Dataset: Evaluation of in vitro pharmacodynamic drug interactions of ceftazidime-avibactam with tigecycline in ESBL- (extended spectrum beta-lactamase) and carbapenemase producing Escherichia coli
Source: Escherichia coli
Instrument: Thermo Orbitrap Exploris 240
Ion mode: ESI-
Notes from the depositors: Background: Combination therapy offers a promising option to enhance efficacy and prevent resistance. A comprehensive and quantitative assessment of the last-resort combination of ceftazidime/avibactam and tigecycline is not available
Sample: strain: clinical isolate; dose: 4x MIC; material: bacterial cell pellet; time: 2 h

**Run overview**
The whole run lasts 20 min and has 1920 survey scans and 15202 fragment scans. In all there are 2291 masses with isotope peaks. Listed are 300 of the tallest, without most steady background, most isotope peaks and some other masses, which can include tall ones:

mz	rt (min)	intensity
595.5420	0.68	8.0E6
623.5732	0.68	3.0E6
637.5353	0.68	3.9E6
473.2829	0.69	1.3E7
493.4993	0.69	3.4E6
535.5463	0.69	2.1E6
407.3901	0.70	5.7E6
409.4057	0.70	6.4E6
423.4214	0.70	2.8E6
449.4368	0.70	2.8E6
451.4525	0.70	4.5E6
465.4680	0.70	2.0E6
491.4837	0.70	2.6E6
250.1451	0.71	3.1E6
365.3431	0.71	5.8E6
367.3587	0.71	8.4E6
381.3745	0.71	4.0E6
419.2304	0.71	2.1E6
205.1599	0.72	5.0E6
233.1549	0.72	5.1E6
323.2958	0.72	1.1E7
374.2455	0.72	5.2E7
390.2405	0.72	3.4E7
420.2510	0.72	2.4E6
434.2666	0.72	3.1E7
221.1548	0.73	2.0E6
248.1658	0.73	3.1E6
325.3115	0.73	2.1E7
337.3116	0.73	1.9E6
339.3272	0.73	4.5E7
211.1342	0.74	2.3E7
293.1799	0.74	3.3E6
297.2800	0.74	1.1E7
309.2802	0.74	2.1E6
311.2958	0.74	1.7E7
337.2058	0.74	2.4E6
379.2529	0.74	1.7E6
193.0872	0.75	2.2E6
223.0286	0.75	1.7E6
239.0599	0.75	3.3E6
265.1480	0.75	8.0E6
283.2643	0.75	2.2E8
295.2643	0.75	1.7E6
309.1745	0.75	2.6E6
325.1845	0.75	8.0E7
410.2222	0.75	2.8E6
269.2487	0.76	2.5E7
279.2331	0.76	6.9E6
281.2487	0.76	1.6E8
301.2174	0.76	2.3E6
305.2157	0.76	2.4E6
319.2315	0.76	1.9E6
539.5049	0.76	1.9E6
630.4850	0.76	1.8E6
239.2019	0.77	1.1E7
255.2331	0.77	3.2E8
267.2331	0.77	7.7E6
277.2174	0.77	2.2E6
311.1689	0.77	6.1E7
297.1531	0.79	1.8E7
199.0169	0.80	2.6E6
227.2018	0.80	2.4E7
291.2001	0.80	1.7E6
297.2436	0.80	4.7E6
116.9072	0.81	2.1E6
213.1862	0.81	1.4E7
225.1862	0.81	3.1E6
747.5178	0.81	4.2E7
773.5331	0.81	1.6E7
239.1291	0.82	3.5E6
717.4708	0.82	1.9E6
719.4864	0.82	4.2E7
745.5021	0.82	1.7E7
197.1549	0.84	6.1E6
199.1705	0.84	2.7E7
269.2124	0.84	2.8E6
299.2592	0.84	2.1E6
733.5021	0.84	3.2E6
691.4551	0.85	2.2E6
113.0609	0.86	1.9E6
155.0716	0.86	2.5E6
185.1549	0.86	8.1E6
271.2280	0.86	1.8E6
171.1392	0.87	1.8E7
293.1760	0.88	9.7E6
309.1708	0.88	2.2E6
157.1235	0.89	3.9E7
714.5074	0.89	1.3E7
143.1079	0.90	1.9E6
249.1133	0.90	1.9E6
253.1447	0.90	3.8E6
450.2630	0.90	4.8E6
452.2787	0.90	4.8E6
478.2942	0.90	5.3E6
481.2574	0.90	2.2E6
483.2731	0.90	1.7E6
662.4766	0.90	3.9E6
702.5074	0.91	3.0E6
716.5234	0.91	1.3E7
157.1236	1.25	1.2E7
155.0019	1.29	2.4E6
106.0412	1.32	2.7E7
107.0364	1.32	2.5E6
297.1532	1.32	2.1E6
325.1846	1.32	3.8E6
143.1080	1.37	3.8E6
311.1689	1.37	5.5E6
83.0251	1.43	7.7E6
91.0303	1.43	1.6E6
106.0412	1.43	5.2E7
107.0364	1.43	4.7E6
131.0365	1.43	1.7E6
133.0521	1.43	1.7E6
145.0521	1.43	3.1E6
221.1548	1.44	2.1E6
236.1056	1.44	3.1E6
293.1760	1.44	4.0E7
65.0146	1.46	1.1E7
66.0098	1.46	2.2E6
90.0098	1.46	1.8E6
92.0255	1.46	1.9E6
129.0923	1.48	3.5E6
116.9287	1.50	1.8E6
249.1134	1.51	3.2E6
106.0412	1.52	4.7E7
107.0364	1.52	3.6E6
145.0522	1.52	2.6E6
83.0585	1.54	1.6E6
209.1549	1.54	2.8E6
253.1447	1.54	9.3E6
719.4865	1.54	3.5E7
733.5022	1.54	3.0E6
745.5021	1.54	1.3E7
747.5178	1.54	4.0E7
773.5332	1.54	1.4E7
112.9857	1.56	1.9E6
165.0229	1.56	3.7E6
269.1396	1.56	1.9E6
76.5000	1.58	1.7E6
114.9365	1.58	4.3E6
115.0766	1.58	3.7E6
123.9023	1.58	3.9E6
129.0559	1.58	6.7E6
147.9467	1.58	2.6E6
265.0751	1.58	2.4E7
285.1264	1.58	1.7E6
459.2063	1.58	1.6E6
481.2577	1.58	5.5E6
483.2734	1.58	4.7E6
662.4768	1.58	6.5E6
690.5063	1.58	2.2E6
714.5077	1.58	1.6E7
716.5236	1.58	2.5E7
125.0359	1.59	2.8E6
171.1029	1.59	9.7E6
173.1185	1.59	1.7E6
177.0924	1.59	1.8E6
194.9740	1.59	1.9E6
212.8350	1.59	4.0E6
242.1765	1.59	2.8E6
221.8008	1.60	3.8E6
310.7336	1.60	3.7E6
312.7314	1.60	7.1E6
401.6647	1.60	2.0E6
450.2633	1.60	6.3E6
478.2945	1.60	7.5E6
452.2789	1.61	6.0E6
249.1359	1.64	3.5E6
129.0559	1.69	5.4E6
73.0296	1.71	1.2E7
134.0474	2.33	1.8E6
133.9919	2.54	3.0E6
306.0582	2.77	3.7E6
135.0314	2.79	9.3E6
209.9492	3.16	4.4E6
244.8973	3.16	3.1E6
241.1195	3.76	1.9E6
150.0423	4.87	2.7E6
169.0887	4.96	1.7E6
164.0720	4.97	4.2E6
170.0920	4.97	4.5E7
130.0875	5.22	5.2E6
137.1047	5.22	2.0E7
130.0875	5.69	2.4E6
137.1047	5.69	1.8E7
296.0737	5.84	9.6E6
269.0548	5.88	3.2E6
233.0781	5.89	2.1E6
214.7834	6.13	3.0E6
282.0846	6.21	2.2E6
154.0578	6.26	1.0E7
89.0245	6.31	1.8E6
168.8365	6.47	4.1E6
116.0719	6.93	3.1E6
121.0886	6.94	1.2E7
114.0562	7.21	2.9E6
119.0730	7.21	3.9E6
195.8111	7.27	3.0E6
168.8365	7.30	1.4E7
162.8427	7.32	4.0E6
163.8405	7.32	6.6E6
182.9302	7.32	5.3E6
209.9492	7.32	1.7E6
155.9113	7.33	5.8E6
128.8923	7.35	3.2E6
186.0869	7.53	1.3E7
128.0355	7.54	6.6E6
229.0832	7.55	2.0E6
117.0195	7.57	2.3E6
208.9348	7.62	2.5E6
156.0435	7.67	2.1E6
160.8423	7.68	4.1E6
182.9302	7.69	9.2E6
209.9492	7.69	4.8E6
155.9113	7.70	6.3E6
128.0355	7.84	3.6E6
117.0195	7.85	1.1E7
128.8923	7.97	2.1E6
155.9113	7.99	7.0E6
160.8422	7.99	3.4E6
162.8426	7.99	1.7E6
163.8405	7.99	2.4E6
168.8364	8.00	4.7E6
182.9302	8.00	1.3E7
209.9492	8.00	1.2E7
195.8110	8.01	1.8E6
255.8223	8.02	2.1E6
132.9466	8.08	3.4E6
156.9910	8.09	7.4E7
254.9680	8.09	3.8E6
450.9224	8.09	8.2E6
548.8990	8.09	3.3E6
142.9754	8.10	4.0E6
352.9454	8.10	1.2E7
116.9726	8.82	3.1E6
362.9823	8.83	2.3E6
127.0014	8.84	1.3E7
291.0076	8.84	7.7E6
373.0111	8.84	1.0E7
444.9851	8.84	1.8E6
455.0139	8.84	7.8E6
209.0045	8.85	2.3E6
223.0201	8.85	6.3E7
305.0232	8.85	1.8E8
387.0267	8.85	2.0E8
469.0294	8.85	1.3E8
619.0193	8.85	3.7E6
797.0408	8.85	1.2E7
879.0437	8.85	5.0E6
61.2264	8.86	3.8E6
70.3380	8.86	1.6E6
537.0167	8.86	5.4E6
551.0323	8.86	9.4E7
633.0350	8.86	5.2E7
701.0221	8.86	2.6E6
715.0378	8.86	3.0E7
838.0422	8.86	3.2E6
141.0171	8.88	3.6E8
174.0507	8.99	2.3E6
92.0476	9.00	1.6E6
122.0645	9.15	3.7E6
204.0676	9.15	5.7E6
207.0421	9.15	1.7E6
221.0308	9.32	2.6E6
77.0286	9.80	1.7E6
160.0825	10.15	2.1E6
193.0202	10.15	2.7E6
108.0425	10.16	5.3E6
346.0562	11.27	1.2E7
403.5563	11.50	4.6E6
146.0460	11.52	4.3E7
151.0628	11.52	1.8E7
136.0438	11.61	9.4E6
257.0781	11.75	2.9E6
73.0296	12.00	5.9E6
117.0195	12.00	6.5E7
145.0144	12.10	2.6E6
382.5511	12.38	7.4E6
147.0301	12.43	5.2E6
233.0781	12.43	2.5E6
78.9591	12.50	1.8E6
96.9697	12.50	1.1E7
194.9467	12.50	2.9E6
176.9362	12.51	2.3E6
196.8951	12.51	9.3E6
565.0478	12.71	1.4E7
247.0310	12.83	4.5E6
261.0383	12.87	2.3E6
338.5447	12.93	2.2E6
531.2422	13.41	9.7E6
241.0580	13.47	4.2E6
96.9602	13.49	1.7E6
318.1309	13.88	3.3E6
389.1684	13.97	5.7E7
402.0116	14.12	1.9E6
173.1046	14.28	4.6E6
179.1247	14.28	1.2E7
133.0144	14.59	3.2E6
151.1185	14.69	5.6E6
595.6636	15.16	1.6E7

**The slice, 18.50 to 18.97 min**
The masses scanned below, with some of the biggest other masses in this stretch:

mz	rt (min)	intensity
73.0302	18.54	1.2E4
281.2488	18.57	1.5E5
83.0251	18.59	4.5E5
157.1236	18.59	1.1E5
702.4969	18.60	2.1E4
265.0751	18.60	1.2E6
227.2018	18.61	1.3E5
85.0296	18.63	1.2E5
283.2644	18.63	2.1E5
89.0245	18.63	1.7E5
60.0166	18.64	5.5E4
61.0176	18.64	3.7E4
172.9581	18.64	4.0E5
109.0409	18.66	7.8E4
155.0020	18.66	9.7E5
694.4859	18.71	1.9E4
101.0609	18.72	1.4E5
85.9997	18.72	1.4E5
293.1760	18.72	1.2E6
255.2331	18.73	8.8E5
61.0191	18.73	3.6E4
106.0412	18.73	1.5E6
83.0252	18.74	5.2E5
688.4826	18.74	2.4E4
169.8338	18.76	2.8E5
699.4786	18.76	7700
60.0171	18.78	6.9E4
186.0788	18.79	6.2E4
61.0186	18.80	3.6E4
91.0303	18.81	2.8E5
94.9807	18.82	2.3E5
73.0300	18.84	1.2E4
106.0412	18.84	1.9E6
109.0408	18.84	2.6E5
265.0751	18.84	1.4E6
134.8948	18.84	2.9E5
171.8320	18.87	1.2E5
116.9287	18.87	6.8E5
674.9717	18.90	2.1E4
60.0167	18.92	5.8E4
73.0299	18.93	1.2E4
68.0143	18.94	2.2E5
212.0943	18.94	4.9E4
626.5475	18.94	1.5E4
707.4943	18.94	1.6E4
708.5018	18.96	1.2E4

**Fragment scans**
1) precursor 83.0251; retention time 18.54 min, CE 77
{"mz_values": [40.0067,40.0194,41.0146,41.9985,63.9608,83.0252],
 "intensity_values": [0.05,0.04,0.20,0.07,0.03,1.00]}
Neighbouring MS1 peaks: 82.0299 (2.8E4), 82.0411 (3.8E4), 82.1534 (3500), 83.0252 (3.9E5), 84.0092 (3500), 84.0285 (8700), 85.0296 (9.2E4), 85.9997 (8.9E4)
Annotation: Likely formula C3H4N2O ([M-H]-, ion C3H3N2O-). Estimated probability 0.97.
Chance of each structure for C3H4N2O [M-H]-: 31% N-cyanoacetamide, CC(=O)NC#N; 69% something else
Peak assignments: 83.0252 precursor; 41.9985 CNO- (C2H3N lost); 40.0194 C2H2N- (HNCO lost)

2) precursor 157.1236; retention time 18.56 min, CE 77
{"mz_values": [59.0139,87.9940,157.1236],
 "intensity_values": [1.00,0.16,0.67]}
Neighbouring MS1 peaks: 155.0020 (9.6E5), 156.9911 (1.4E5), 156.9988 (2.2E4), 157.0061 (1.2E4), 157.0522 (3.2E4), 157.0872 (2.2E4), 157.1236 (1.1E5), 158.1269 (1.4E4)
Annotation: Likely formula C9H18O2 ([M-H]-, ion C9H17O2-). Estimated probability 0.93.
Peak assignments: 157.1236 precursor; 59.0139 C2H3O2- (C7H14 lost)

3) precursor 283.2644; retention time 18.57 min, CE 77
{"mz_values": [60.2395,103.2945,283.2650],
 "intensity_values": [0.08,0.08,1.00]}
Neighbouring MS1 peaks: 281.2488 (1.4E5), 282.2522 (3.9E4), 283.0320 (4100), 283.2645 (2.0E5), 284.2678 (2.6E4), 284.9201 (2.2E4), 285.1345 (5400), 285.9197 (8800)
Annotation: The ion is C18H35O2-. A better scan would help confirm this.

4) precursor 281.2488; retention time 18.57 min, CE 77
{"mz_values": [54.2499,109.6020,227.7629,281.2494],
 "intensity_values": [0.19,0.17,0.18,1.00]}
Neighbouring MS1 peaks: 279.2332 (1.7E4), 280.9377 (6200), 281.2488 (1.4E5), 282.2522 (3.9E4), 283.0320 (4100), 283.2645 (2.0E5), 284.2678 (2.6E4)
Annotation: The ion is C18H33O2-. A better scan would help confirm this.

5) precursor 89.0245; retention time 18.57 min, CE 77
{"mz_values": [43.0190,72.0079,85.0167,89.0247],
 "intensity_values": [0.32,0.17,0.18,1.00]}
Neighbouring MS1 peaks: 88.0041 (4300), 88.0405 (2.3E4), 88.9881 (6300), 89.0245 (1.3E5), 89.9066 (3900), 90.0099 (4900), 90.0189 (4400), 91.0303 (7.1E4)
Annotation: The ion is C3H5O3-.

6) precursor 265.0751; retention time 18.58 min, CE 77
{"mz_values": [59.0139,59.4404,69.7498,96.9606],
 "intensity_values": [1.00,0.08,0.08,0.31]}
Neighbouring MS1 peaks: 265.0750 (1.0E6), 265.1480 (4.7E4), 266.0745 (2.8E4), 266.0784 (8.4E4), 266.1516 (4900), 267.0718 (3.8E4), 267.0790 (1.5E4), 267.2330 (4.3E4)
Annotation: Likely formula C10H18O6S ([M-H]-, ion C10H17O6S-). A better scan would help confirm this. Estimated probability 0.78.
Peak assignments: 96.9606 HO4S-; 59.0139 C2H3O2-

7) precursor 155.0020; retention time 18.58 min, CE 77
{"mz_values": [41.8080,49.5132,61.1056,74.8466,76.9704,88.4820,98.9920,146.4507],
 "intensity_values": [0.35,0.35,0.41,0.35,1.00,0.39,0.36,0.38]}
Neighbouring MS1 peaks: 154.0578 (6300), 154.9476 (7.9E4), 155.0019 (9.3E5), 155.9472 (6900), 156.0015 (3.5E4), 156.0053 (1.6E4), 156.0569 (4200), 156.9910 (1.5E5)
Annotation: The ion is C3H7O5S-. A better scan would help confirm this.

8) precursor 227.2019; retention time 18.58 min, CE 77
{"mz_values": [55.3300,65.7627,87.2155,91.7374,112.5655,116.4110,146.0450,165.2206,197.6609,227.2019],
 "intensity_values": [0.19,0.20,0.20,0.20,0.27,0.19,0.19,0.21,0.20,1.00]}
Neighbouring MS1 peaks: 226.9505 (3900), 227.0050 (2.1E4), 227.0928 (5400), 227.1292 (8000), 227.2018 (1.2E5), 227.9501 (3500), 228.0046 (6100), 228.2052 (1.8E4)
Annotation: The ion is C14H27O2-. A better scan would help confirm this. Some main peaks are unassigned, so the spectrum may be mixed.

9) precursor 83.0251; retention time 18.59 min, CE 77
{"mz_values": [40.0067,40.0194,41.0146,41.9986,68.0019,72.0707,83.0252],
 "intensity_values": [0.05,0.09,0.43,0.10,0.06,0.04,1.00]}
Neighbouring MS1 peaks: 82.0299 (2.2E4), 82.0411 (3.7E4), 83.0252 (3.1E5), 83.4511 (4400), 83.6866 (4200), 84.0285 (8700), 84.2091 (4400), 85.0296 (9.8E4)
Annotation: The ion is C3H3N2O-. Estimated probability 1.00.
Peak assignments: 83.0252 precursor; 68.0019 C2N2O-•; 41.9986 CNO- (C2H3N lost); 40.0194 C2H2N- (HNCO lost)

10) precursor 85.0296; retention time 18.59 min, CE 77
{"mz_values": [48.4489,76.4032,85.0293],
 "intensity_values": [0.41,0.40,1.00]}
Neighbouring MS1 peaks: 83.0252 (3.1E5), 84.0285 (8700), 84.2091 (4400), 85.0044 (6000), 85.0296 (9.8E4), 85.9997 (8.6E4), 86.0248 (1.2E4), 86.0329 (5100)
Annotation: The ion is C4H5O2-. A better scan would help confirm this.

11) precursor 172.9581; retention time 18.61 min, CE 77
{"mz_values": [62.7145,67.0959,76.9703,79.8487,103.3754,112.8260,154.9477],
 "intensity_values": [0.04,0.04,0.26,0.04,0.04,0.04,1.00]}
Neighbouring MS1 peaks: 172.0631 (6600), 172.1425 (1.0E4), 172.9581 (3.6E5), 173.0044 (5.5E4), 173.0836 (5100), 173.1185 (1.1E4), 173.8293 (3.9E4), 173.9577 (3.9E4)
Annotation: Ion formula probably C2H5O5S2-. A better scan would help confirm this. Estimated probability 0.87.
Peak assignments: 154.9477 C2H3O4S2- (H2O lost); 76.9703 CHO2S- (CH4O3S lost)

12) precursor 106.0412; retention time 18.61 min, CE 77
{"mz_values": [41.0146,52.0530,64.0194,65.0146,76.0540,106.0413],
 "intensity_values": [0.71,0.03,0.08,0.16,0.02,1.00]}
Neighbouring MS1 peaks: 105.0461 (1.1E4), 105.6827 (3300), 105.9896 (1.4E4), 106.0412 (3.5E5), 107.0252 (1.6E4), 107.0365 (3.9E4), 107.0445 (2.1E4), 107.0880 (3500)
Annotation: Likely formula C5H5N3 ([M-H]-, ion C5H4N3-). Estimated probability 0.90.
Chance of each structure for C5H5N3 [M-H]-: 10% 5-ethynyl-1H-imidazol-2-amine, C#Cc1cnc(N)[nH]1; 4% CC(CC#N)=NC#N (in silico); 86% something else
Peak assignments: 106.0413 precursor; 65.0146 C3HN2- (C2H3N lost); 64.0194 C4H2N- (CH2N2 lost)

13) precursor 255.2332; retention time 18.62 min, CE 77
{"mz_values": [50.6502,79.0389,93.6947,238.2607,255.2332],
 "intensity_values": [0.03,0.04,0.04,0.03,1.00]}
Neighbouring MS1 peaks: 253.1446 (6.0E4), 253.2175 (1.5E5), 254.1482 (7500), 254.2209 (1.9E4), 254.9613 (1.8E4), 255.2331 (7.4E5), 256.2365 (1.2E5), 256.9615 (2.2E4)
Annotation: The ion is C16H31O2-. A better scan would help confirm this.

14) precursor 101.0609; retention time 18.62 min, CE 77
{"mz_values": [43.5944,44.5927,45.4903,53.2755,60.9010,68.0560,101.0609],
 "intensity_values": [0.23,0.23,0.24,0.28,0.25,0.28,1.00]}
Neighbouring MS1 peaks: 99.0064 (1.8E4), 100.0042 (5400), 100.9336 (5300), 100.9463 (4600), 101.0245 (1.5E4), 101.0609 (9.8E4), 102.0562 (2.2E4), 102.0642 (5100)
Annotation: The ion is C5H9O2-. A better scan would help confirm this. Some main peaks are unassigned, so the spectrum may be mixed.

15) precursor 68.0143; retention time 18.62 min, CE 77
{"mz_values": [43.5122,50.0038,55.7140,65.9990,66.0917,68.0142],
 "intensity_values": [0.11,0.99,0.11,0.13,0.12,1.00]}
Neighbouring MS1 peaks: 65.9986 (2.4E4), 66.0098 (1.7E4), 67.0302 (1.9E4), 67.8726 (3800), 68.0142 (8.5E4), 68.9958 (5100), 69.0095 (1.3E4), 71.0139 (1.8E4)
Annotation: Likely formula C3H3NO ([M-H]-, ion C3H2NO-). A better scan would help confirm this. Estimated probability 0.84.
Chance of each structure for C3H3NO [M-H]-: 24% 2-aminocycloprop-2-en-1-one, Nc1cc1=O; 6% Propiolamide, C#CC(N)=O; 3% 2-hydroxyprop-2-enenitrile, C=C(O)C#N; 67% something else
Peak assignments: 68.0142 precursor; 50.0038 C3N- (H2O lost)

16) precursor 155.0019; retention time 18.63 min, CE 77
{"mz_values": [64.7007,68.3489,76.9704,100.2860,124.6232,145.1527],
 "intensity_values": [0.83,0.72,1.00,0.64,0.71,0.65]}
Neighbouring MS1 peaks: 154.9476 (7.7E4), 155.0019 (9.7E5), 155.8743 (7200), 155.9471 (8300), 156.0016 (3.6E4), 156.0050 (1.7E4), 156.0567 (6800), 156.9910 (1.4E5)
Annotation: Ion formula probably C3H7O5S-. A better scan would help confirm this.

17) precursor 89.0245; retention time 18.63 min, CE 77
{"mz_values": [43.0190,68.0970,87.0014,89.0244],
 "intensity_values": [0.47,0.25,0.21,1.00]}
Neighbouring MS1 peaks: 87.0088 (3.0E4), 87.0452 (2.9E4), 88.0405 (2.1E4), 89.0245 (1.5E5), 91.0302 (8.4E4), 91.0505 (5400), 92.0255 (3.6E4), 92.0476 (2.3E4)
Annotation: The ion is C3H5O3-. Estimated probability 1.00.
Peak assignments: 89.0244 precursor; 43.0190 C2H3O- (CH2O2 lost)

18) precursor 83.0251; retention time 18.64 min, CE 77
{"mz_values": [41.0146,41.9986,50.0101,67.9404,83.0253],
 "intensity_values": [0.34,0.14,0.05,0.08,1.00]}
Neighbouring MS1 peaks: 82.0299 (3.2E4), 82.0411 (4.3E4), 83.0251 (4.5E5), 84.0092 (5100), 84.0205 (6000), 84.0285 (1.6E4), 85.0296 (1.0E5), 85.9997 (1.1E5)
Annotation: The ion is C3H3N2O-. Estimated probability 1.00.
Chance of each structure for C3H4N2O [M-H]-: 28% 1,3-Dihydroimidazol-2-one, O=c1[nH]cc[nH]1; 5% 4H-1,3-oxazol-5-imine, N=C1CN=CO1; 4% Cyanoacetamide, N#CCC(N)=O; 63% something else
Peak assignments: 83.0253 precursor; 41.9986 CNO- (C2H3N lost)

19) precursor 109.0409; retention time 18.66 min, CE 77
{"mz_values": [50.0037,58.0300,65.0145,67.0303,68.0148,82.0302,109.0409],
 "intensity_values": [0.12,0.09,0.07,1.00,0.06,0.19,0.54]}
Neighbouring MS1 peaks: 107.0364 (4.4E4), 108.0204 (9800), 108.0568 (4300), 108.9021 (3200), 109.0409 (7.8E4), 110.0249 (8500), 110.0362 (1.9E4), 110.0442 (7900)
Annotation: Likely formula C5H6N2O ([M-H]-, ion C5H5N2O-). Estimated probability 0.99.
Chance of each structure for C5H6N2O [M-H]-: 31% N-[(Z)-2-cyanoethenyl]acetamide, CC(=O)NC=CC#N; 12% N-(1-cyanoethenyl)acetamide, C=C(C#N)NC(C)=O; 4% 1-Acetylimidazole, CC(=O)n1ccnc1; 53% something else
Peak assignments: 109.0409 precursor; 82.0302 C4H4NO- (HCN lost); 68.0148 C3H2NO- (C2H3N lost); 67.0303 C3H3N2- (C2H2O lost); 65.0145 C3HN2- (C2H4O lost); 50.0037 C3N- (C2H5NO lost)

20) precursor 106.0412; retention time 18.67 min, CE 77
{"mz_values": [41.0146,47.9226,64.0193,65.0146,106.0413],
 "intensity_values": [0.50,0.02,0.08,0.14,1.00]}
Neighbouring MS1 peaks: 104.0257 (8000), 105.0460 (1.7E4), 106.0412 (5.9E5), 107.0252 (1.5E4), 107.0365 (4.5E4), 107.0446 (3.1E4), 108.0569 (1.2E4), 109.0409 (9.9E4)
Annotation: Likely formula C5H5N3 ([M-H]-, ion C5H4N3-). Estimated probability 0.90.
Chance of each structure for C5H5N3 [M-H]-: 10% 5-ethynyl-1H-imidazol-2-amine, C#Cc1cnc(N)[nH]1; 4% CC(CC#N)=NC#N (in silico); 86% something else
Peak assignments: 106.0413 precursor; 65.0146 C3HN2- (C2H3N lost); 64.0193 C4H2N- (CH2N2 lost)

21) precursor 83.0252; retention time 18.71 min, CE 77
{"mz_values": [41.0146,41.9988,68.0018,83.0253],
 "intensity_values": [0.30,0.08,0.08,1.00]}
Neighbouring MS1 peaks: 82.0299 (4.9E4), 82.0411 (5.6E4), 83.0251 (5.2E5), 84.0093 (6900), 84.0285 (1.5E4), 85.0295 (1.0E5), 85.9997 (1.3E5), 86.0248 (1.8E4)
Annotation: Likely formula C3H4N2O ([M-H]-, ion C3H3N2O-). Estimated probability 0.99.
Chance of each structure for C3H4N2O [M-H]-: 37% N-cyanoacetamide, CC(=O)NC#N; 63% something else
Peak assignments: 83.0253 precursor; 68.0018 C2N2O-•; 41.9988 CNO- (C2H3N lost)

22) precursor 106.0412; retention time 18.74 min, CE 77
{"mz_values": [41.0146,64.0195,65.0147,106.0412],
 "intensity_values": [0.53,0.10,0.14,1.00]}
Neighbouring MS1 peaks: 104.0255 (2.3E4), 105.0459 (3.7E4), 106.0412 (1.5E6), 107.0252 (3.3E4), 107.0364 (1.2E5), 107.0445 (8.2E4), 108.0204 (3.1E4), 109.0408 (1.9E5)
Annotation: Likely formula C5H5N3 ([M-H]-, ion C5H4N3-). Estimated probability 0.90.
Chance of each structure for C5H5N3 [M-H]-: 10% 5-ethynyl-1H-imidazol-2-amine, C#Cc1cnc(N)[nH]1; 4% CC(CC#N)=NC#N (in silico); 86% something else
Peak assignments: 106.0412 precursor; 65.0147 C3HN2- (C2H3N lost); 64.0195 C4H2N- (CH2N2 lost)

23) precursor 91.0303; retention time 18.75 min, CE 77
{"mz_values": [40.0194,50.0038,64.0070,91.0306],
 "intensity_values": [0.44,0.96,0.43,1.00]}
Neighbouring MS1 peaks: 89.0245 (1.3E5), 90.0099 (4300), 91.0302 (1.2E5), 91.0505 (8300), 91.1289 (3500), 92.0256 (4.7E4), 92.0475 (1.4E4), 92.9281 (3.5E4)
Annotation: The ion is C5H3N2-. Estimated probability 1.00.
Peak assignments: 91.0306 precursor; 64.0070 C3N2-•; 50.0038 C3N- (C2H3N lost)

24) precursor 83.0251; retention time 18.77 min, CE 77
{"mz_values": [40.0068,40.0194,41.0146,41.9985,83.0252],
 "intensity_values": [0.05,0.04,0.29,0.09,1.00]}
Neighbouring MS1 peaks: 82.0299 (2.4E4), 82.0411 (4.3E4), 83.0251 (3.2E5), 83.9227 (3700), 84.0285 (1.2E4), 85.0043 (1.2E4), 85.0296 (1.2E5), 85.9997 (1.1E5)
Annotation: Likely formula C3H4N2O ([M-H]-, ion C3H3N2O-). Estimated probability 0.98.
Chance of each structure for C3H4N2O [M-H]-: 31% N-cyanoacetamide, CC(=O)NC#N; 69% something else
Peak assignments: 83.0252 precursor; 41.9985 CNO- (C2H3N lost); 40.0194 C2H2N- (HNCO lost)

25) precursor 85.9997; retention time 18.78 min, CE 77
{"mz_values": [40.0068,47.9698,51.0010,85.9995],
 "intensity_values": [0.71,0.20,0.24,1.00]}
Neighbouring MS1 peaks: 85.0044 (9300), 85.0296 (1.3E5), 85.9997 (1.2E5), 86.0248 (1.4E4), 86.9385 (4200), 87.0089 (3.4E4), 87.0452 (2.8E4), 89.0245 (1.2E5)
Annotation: Ion formula probably CN3O2-.

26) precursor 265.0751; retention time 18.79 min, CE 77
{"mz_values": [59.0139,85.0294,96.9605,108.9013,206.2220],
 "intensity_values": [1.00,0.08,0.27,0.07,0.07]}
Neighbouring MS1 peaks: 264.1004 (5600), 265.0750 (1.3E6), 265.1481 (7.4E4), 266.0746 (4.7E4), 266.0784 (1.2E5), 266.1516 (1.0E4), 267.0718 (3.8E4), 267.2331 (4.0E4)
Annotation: The ion is C10H17O6S-. A better scan would help confirm this. Estimated probability 0.91.
Peak assignments: 96.9605 HO4S-; 85.0294 C4H5O2-; 59.0139 C2H3O2-

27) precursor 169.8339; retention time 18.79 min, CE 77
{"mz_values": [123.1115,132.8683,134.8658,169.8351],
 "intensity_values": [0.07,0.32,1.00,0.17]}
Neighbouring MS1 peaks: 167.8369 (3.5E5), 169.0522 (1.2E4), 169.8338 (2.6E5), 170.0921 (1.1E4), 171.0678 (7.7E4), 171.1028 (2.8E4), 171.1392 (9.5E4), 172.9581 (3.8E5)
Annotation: Likely inorganic or metal-containing ion. A better scan would help confirm this. Estimated probability 0.78.

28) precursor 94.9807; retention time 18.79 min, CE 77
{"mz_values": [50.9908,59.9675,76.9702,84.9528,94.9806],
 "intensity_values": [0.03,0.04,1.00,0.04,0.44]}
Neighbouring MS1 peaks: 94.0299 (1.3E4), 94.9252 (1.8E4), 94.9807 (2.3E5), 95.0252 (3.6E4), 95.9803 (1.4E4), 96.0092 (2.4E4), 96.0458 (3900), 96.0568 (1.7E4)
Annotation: The ion is CH3O3S-. A better scan would help confirm this. Estimated probability 0.96.
Chance of each structure for CH4O3S [M-H]-: 22% Methanesulfonic acid, CS(=O)(=O)O; 5% C=S(=O)(O)O; 73% something else
Peak assignments: 94.9806 precursor; 76.9702 CHO2S- (H2O lost)

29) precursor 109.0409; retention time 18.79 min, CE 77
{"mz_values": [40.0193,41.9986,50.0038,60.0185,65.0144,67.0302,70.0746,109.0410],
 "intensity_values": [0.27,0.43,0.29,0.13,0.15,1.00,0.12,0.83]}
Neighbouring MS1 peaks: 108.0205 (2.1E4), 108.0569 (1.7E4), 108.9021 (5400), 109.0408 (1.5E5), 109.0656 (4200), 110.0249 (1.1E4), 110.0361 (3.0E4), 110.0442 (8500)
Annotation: Likely formula C5H6N2O ([M-H]-, ion C5H5N2O-). Estimated probability 0.96.
Chance of each structure for C5H6N2O [M-H]-: 29% N-[(Z)-2-cyanoethenyl]acetamide, CC(=O)NC=CC#N; 8% N-(1-cyanoethenyl)acetamide, C=C(C#N)NC(C)=O; 63% something else
Peak assignments: 109.0410 precursor; 67.0302 C3H3N2- (C2H2O lost); 65.0144 C3HN2- (C2H4O lost); 50.0038 C3N- (C2H5NO lost); 41.9986 CNO- (C4H5N lost); 40.0193 C2H2N- (C3H3NO lost)

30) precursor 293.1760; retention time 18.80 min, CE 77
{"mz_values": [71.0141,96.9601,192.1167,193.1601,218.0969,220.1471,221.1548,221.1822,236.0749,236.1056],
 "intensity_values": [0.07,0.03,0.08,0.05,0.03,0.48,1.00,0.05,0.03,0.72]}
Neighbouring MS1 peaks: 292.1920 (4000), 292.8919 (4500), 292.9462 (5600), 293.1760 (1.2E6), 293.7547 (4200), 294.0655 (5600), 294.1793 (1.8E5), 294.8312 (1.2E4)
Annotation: [M-H]- of C17H26O4; probably CC(C)(C)C1=CC(O)(CCC(=O)O)C=C(C(C)(C)C)C1=O or a near isomer. Estimated probability 0.81. Class: Prenol lipids.
Chance of each structure for C17H26O4 [M-H]-: 43% CC(C)(C)C1=CC(O)(CCC(=O)O)C=C(C(C)(C)C)C1=O; 57% something else
Peak assignments: 236.1056 C13H16O4-•; 221.1548 C14H21O2- (C3H4O2 lost); 220.1471 C14H20O2-•; 193.1601 C13H21O-; 71.0141 C3H3O2-

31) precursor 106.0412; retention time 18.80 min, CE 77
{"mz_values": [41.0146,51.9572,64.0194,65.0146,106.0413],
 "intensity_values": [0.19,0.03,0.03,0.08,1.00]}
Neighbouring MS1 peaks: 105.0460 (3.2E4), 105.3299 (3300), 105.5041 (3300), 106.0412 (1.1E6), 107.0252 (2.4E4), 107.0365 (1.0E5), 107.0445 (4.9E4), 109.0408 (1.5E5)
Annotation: Likely formula C5H5N3 ([M-H]-, ion C5H4N3-). Estimated probability 0.90.
Chance of each structure for C5H5N3 [M-H]-: 10% 5-ethynyl-1H-imidazol-2-amine, C#Cc1cnc(N)[nH]1; 4% CC(CC#N)=NC#N (in silico); 86% something else
Peak assignments: 106.0413 precursor; 65.0146 C3HN2- (C2H3N lost); 64.0194 C4H2N- (CH2N2 lost)

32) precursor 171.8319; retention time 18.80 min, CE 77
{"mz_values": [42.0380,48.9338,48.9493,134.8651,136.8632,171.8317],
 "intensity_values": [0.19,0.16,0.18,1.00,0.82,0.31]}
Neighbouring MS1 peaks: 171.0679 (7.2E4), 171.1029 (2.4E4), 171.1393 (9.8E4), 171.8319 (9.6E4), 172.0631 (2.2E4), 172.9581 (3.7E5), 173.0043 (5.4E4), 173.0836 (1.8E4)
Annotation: Likely inorganic or metal-containing ion. Estimated probability 0.65.

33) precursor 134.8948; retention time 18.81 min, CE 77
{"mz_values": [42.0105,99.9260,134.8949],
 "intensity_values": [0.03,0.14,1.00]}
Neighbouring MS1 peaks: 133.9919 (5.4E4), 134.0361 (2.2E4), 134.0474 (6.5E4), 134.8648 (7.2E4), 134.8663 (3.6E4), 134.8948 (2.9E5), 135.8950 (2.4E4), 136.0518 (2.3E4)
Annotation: Likely inorganic or metal-containing ion. A better scan would help confirm this. Estimated probability 0.78.

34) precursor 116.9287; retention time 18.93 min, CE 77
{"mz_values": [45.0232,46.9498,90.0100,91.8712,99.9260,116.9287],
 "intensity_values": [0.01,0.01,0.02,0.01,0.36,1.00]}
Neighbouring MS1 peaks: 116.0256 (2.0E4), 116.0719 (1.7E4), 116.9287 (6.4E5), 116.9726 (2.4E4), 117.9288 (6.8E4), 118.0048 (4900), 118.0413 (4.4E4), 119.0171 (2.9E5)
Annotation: Likely inorganic or metal-containing ion. Estimated probability 0.65.

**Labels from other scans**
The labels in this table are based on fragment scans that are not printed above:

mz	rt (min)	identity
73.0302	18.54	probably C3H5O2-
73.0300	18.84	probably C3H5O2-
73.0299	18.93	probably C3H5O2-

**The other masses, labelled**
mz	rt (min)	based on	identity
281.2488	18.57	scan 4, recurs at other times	probably C18H33O2- (perhaps background, or a peak's tail)
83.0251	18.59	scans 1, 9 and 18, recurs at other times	probably C3H4N2O [M-H]- (perhaps background, or a peak's tail)
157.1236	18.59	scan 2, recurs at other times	probably C9H18O2 [M-H]- (perhaps background, or a peak's tail)
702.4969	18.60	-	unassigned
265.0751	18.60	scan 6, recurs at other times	probably C10H18O6S [M-H]- (perhaps background, or a peak's tail)
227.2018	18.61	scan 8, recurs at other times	probably C14H27O2- (the spectrum may be mixed) (perhaps background, or a peak's tail)
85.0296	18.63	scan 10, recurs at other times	probably C4H5O2- (perhaps background, or a peak's tail)
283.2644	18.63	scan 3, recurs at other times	probably C18H35O2- (perhaps background, or a peak's tail)
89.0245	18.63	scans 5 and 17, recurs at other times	probably C3H5O3- (perhaps background, or a peak's tail)
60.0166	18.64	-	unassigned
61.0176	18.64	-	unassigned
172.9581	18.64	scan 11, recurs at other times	tentatively C2H5O5S2- (perhaps background, or a peak's tail)
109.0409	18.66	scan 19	probably C5H6N2O [M-H]-
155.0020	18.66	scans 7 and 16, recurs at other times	probably C3H7O5S- (perhaps background, or a peak's tail)
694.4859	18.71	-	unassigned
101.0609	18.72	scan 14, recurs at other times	probably C5H9O2- (the spectrum may be mixed) (perhaps background, or a peak's tail)
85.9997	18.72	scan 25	tentatively CN3O2-
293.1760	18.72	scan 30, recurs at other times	likely CC(C)(C)C1=CC(O)(CCC(=O)O)C=C(C(C)(C)C)C1=O or an isomer, C17H26O4 [M-H]-, usually a lab contaminant (perhaps background, or a peak's tail)
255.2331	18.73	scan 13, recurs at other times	probably C16H31O2- (perhaps background, or a peak's tail)
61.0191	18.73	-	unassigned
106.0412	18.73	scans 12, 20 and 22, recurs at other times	probably C5H5N3 [M-H]- (perhaps background, or a peak's tail)
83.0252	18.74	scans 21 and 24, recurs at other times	probably C3H4N2O [M-H]- (perhaps background, or a peak's tail)
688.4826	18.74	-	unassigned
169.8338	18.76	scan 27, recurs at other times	probably an inorganic or metal-containing ion (perhaps background, or a peak's tail)
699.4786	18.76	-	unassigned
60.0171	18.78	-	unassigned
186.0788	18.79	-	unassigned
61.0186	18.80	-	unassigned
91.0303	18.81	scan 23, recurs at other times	C5H3N2- (perhaps background, or a peak's tail)
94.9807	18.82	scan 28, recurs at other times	probably CH3O3S- (perhaps background, or a peak's tail)
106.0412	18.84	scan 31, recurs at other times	probably C5H5N3 [M-H]- (perhaps background, or a peak's tail)
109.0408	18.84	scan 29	probably C5H6N2O [M-H]-
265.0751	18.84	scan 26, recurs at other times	probably C10H17O6S- (perhaps background, or a peak's tail)
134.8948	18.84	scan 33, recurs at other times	probably an inorganic or metal-containing ion (perhaps background, or a peak's tail)
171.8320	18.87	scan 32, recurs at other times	probably an inorganic or metal-containing ion (perhaps background, or a peak's tail)
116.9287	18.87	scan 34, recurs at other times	probably an inorganic or metal-containing ion (perhaps background, or a peak's tail)
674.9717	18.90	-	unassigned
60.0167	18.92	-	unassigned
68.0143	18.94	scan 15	probably C3H3NO [M-H]-
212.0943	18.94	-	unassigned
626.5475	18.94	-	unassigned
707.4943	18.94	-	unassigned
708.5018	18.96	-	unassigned